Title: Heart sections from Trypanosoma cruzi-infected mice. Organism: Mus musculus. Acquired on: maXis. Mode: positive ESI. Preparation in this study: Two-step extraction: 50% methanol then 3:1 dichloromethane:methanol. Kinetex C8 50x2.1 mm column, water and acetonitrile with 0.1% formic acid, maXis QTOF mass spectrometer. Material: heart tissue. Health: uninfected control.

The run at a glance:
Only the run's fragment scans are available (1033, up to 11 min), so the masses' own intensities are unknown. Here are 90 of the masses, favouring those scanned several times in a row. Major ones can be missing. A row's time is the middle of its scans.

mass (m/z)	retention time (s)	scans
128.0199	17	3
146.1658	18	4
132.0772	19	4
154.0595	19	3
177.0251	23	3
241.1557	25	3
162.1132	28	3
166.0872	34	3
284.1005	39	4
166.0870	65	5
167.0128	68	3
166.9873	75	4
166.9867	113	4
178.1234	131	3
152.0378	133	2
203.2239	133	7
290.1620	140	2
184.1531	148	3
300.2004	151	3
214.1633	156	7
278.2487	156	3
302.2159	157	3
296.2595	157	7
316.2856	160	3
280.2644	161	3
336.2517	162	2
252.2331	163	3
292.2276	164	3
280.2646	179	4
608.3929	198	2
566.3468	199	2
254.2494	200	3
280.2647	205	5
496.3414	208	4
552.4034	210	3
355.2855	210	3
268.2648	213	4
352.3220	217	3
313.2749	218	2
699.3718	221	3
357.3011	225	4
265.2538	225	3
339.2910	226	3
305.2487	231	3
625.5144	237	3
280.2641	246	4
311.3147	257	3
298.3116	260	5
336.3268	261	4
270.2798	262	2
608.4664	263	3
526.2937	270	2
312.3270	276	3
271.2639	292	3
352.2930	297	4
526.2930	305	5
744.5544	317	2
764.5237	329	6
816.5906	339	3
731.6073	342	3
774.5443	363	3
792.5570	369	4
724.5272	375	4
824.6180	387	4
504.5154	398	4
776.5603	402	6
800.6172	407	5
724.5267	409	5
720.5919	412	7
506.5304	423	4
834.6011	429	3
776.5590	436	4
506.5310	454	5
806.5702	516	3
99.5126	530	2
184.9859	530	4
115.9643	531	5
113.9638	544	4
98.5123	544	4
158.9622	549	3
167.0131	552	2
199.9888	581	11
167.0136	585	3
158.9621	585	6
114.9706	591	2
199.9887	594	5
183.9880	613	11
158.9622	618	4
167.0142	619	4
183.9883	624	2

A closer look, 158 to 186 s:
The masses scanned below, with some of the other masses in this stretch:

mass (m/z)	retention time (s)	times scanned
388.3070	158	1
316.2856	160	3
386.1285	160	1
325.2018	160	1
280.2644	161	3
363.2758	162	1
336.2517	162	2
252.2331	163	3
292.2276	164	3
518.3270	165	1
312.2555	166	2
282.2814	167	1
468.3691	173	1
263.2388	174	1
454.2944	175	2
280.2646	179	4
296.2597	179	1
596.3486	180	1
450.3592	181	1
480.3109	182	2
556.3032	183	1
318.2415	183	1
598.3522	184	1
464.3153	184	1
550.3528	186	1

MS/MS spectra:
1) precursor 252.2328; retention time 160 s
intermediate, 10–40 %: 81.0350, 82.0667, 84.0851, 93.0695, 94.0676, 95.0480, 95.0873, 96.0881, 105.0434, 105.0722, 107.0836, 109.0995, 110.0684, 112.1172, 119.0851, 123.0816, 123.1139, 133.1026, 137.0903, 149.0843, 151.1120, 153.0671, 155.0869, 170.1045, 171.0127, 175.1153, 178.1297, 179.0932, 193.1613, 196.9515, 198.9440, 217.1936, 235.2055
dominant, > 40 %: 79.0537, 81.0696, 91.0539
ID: Best ion formula, uncertain: C16H30NO+. (p = 0.61).
Peak formulas, by exact mass:
79.0537 C6H7+
81.0350 C5H5O+
81.0696 C6H9+
82.0667 C5H8N+
91.0539 C7H7+
93.0695 C7H9+
95.0480 C6H7O+
95.0873 C7H11+
109.0995 C8H13+
119.0851 C9H11+
123.0816 C8H11O+
133.1026 C10H13+
151.1120 C10H15O+
217.1936 C16H25+
235.2055 C16H27O+

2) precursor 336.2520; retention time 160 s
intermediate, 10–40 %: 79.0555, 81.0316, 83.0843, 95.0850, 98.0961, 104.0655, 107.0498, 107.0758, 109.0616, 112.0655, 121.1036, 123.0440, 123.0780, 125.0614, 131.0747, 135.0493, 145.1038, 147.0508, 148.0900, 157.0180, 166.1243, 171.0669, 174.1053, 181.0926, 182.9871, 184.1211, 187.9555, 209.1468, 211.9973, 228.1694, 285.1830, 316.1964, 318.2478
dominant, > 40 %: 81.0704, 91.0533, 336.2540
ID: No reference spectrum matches. Formula: undetermined. By mass alone: 166.1243 C10H16NO+, 125.0614 C7H9O2+, 98.0961 C6H12N+, 83.0843 C6H11+, 81.0704 C6H9+, 79.0555 C6H7+.

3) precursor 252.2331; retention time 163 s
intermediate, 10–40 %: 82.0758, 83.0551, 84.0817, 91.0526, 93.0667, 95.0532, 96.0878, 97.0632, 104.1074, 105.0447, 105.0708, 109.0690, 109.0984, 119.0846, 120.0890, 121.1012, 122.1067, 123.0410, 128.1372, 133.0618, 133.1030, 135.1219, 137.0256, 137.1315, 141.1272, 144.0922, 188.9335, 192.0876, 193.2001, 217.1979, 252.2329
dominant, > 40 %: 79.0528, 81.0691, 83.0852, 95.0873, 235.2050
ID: Best ion formula, uncertain: C16H30NO+. (p = 0.72).
Peak formulas, by exact mass:
79.0528 C6H7+
81.0691 C6H9+
83.0852 C6H11+
84.0817 C5H10N+
91.0526 C7H7+
95.0873 C7H11+
97.0632 C6H9O+
104.1074 C5H14NO+
105.0708 C8H9+
119.0846 C9H11+
121.1012 C9H13+
133.1030 C10H13+
137.1315 C10H17+
141.1272 C9H17O+
235.2050 C16H27O+
252.2329 C16H30NO+ (precursor)

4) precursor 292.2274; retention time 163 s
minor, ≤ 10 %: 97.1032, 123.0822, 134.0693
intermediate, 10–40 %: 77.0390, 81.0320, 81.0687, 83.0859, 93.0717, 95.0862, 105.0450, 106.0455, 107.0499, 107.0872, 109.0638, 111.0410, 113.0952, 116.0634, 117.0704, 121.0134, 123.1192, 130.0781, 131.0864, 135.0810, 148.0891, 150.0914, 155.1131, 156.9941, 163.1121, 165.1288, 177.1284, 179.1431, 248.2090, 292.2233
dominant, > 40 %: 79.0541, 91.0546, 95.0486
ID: Ion C18H30NO2+, likely [M+H]+ of C18H29NO2; structure open. (p = 0.71).
Peak formulas, by exact mass:
77.0390 C6H5+
79.0541 C6H7+
81.0320 C5H5O+
81.0687 C6H9+
83.0859 C6H11+
91.0546 C7H7+
93.0717 C7H9+
95.0486 C6H7O+
95.0862 C7H11+
107.0499 C7H7O+
107.0872 C8H11+
109.0638 C7H9O+
113.0952 C7H13O+
117.0704 C9H9+
123.0822 C8H11O+
131.0864 C10H11+
135.0810 C9H11O+
150.0914 C9H12NO+
163.1121 C11H15O+
165.1288 C11H17O+
177.1284 C12H17O+
179.1431 C12H19O+

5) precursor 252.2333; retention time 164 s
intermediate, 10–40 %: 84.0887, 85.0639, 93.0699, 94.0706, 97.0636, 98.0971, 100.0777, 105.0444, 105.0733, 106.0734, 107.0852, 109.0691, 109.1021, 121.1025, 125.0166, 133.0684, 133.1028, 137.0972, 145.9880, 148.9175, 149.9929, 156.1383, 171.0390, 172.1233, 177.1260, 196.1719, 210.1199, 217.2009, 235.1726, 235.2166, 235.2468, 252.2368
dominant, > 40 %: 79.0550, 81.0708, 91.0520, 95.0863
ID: Ion formula C16H30NO+; adduct and structure open. (p = 0.91).
Peak formulas, by exact mass:
79.0550 C6H7+
81.0708 C6H9+
85.0639 C5H9O+
93.0699 C7H9+
95.0863 C7H11+
97.0636 C6H9O+
98.0971 C6H12N+
107.0852 C8H11+
109.1021 C8H13+
121.1025 C9H13+
133.1028 C10H13+
137.0972 C9H13O+
156.1383 C9H18NO+
196.1719 C12H22NO+

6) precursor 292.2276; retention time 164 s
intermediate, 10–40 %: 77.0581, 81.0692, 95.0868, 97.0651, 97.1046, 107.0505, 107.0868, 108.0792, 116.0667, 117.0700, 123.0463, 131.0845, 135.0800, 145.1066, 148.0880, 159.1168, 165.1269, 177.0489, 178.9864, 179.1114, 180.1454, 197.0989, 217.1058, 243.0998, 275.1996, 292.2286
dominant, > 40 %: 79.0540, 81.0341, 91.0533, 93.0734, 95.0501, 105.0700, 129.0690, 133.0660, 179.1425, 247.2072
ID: Best ion formula, uncertain: C18H30NO2+. (p = 0.84).
Peak formulas, by exact mass:
77.0581 C3H9O2+
79.0540 C6H7+
81.0341 C5H5O+
81.0692 C6H9+
91.0533 C7H7+
95.0501 C6H7O+
95.0868 C7H11+
97.0651 C6H9O+
105.0700 C8H9+
107.0505 C7H7O+
107.0868 C8H11+
108.0792 C7H10N+
117.0700 C9H9+
129.0690 C10H9+
131.0845 C10H11+
133.0660 C9H9O+
135.0800 C9H11O+
159.1168 C12H15+
165.1269 C11H17O+
179.1425 C12H19O+
247.2072 C17H27O+
275.1996 C18H27O2+
292.2286 C18H30NO2+ (precursor)

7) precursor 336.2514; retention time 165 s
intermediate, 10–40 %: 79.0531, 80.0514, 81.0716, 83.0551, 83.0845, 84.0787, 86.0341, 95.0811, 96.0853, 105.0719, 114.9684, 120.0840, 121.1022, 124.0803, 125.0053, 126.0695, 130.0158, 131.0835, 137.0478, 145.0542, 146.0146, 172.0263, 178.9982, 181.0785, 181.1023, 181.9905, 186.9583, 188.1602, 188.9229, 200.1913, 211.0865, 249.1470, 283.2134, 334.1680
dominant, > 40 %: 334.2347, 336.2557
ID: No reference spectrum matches. Formula: undetermined. By mass alone: 121.1022 C9H13+, 83.0845 C6H11+, 81.0716 C6H9+.

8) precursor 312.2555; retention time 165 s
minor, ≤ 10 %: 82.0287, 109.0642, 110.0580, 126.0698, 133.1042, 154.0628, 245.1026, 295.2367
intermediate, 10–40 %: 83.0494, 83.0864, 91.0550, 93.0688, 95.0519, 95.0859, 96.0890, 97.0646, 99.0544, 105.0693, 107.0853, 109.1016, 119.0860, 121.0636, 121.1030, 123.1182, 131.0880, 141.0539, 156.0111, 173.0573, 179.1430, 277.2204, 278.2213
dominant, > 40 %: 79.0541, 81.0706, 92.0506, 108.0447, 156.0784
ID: Ion formula C18H34NO3+; adduct and structure open. (p = 0.97).
Peak formulas, by exact mass:
79.0541 C6H7+
81.0706 C6H9+
83.0494 C5H7O+
83.0864 C6H11+
91.0550 C7H7+
93.0688 C7H9+
95.0859 C7H11+
97.0646 C6H9O+
105.0693 C8H9+
107.0853 C8H11+
109.0642 C7H9O+
109.1016 C8H13+
119.0860 C9H11+
121.0636 C8H9O+
121.1030 C9H13+
123.1182 C9H15+
141.0539 C7H9O3+
179.1430 C12H19O+

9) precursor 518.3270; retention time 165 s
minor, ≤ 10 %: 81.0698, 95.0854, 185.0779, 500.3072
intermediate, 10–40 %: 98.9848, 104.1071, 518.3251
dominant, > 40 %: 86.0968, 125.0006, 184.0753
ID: Level 3: LPC 18:3 | C26H48NO7P | [M+H]+.
Peak formulas, by exact mass:
81.0698 C6H9+
86.0968 C5H12N+
95.0854 C7H11+
98.9848 H4O4P+
104.1071 C5H14NO+
518.3251 C26H49NO7P+ (precursor)

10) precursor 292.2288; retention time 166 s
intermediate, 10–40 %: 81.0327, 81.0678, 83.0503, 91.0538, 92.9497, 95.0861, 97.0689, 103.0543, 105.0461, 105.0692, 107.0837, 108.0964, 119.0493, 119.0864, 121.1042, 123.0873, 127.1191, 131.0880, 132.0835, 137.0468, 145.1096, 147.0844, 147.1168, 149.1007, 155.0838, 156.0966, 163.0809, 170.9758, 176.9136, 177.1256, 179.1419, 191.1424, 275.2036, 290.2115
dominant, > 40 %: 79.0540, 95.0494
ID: Best ion formula, uncertain: C18H30NO2+. (p = 0.83).
Peak formulas, by exact mass:
79.0540 C6H7+
81.0327 C5H5O+
83.0503 C5H7O+
91.0538 C7H7+
95.0494 C6H7O+
95.0861 C7H11+
103.0543 C8H7+
105.0692 C8H9+
119.0493 C8H7O+
119.0864 C9H11+
147.1168 C11H15+
155.0838 C12H11+
177.1256 C12H17O+
179.1419 C12H19O+
191.1424 C13H19O+
275.2036 C18H27O2+

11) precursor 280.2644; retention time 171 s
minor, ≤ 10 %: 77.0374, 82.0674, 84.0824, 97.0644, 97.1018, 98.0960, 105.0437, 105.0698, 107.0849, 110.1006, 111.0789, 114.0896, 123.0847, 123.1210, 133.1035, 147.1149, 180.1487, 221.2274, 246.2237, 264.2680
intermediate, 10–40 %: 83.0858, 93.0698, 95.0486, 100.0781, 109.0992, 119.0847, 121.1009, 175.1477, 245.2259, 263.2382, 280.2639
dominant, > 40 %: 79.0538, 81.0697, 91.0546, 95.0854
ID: Ion formula C18H34NO+; adduct and structure open. (p = 0.99).
Peak formulas, by exact mass:
77.0374 C6H5+
79.0538 C6H7+
81.0697 C6H9+
83.0858 C6H11+
84.0824 C5H10N+
91.0546 C7H7+
93.0698 C7H9+
95.0486 C6H7O+
95.0854 C7H11+
97.0644 C6H9O+
97.1018 C7H13+
98.0960 C6H12N+
105.0698 C8H9+
107.0849 C8H11+
111.0789 C7H11O+
114.0896 C6H12NO+
119.0847 C9H11+
121.1009 C9H13+
221.2274 C16H29+
245.2259 C18H29+
246.2237 C17H28N+
263.2382 C18H31O+
280.2639 C18H34NO+ (precursor)

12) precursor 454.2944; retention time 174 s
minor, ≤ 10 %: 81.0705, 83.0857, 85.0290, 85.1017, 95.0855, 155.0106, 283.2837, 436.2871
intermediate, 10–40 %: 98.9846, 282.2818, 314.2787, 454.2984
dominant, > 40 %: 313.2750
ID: [M+H]+ of LPE 16:0, C21H44NO7P (rule-based lipid annotation).
Peak formulas, by exact mass:
81.0705 C6H9+
83.0857 C6H11+
85.0290 C4H5O2+
85.1017 C6H13+
95.0855 C7H11+
98.9846 H4O4P+
155.0106 C3H8O5P+
282.2818 C18H36NO+
313.2750 C19H37O3+
436.2871 C21H43NO6P+
454.2984 C21H45NO7P+ (precursor)

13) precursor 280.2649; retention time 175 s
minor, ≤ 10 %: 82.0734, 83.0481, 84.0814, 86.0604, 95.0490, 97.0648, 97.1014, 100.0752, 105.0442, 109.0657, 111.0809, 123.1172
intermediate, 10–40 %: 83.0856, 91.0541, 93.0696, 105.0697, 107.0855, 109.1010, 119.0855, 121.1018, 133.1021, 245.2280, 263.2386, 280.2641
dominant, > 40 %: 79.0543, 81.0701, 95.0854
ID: Ion formula C18H34NO+; adduct and structure open. (p = 0.99).
Peak formulas, by exact mass:
79.0543 C6H7+
81.0701 C6H9+
83.0481 C5H7O+
83.0856 C6H11+
84.0814 C5H10N+
86.0604 C4H8NO+
91.0541 C7H7+
93.0696 C7H9+
95.0490 C6H7O+
95.0854 C7H11+
97.0648 C6H9O+
97.1014 C7H13+
100.0752 C5H10NO+
105.0697 C8H9+
107.0855 C8H11+
109.0657 C7H9O+
109.1010 C8H13+
111.0809 C7H11O+
119.0855 C9H11+
121.1018 C9H13+
123.1172 C9H15+
133.1021 C10H13+
245.2280 C18H29+
263.2386 C18H31O+
280.2641 C18H34NO+ (precursor)

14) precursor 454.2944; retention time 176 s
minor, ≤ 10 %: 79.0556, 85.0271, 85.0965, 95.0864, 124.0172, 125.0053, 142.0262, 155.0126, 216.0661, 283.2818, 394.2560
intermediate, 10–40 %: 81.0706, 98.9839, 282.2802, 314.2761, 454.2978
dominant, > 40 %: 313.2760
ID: Level 3: LPE 16:0 | C21H44NO7P | [M+H]+.
Peak formulas, by exact mass:
79.0556 C6H7+
81.0706 C6H9+
85.0271 C4H5O2+
95.0864 C7H11+
98.9839 H4O4P+
142.0262 C2H9NO4P+
282.2802 C18H36NO+
313.2760 C19H37O3+
454.2978 C21H45NO7P+ (precursor)

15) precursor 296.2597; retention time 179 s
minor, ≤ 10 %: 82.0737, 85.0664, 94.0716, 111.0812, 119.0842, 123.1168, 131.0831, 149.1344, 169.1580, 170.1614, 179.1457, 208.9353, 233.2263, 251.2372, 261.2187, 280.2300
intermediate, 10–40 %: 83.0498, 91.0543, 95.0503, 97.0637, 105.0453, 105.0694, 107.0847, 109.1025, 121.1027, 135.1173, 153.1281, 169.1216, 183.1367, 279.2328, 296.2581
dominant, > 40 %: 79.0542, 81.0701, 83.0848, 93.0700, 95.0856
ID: Ion formula C18H34NO2+; adduct and structure open. (p = 0.99).
Peak formulas, by exact mass:
79.0542 C6H7+
81.0701 C6H9+
83.0498 C5H7O+
83.0848 C6H11+
85.0664 C5H9O+
91.0543 C7H7+
93.0700 C7H9+
95.0503 C6H7O+
95.0856 C7H11+
97.0637 C6H9O+
105.0694 C8H9+
107.0847 C8H11+
109.1025 C8H13+
111.0812 C7H11O+
119.0842 C9H11+
121.1027 C9H13+
123.1168 C9H15+
135.1173 C10H15+
153.1281 C10H17O+
169.1216 C10H17O2+
169.1580 C11H21O+
183.1367 C11H19O2+
233.2263 C17H29+
251.2372 C17H31O+
261.2187 C18H29O+
279.2328 C18H31O2+
280.2300 C17H30NO2+
296.2581 C18H34NO2+ (precursor)

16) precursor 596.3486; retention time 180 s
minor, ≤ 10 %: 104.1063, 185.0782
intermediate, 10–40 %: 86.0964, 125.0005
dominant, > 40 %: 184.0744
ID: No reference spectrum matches. Formula: undetermined. By mass alone: 104.1063 C5H14NO+, 86.0964 C5H12N+.

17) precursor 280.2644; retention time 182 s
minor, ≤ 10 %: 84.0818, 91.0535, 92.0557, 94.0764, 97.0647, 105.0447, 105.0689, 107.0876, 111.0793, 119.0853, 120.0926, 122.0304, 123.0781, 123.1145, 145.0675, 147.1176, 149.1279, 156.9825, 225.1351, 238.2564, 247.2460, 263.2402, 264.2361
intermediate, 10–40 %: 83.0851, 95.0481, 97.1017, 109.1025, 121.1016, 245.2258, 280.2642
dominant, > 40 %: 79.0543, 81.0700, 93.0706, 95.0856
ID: Ion formula C18H34NO+; adduct and structure open. (p = 0.99).
Peak formulas, by exact mass:
79.0543 C6H7+
81.0700 C6H9+
83.0851 C6H11+
84.0818 C5H10N+
91.0535 C7H7+
93.0706 C7H9+
95.0481 C6H7O+
95.0856 C7H11+
97.0647 C6H9O+
97.1017 C7H13+
105.0689 C8H9+
109.1025 C8H13+
111.0793 C7H11O+
119.0853 C9H11+
121.1016 C9H13+
147.1176 C11H15+
245.2258 C18H29+
280.2642 C18H34NO+ (precursor)

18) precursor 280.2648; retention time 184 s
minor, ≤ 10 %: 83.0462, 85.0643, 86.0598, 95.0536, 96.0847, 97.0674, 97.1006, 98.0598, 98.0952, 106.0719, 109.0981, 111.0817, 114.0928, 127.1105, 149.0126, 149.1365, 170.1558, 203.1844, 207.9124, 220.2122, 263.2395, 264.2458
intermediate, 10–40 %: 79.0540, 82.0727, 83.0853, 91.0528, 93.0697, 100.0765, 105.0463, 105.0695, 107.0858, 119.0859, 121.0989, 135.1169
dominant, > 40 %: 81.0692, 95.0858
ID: Ion formula C18H34NO+; adduct and structure open. (p = 0.99).
Peak formulas, by exact mass:
79.0540 C6H7+
81.0692 C6H9+
83.0853 C6H11+
85.0643 C5H9O+
86.0598 C4H8NO+
91.0528 C7H7+
93.0697 C7H9+
95.0858 C7H11+
97.1006 C7H13+
98.0598 C5H8NO+
98.0952 C6H12N+
100.0765 C5H10NO+
105.0695 C8H9+
107.0858 C8H11+
111.0817 C7H11O+
114.0928 C6H12NO+
119.0859 C9H11+
127.1105 C8H15O+
135.1169 C10H15+
170.1558 C10H20NO+
263.2395 C18H31O+

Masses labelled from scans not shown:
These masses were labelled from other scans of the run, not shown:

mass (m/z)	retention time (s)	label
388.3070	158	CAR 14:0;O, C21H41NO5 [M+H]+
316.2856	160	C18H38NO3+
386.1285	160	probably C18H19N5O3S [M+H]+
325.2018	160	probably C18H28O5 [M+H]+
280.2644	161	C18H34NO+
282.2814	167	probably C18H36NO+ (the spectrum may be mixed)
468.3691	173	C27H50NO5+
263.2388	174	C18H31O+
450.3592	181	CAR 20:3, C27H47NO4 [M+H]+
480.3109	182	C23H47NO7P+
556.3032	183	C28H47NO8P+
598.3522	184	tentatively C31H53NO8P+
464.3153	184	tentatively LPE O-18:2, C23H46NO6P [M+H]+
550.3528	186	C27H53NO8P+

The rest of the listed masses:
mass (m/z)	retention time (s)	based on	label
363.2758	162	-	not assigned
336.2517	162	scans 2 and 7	not assigned
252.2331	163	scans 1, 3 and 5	tentatively C16H30NO+
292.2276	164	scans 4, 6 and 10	probably C18H29NO2 [M+H]+
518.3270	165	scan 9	LPC 18:3, C26H48NO7P [M+H]+
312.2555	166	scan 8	C18H34NO3+
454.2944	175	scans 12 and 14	LPE 16:0, C21H44NO7P [M+H]+
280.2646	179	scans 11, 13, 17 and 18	C18H34NO+
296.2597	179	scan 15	C18H34NO2+
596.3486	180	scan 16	not assigned
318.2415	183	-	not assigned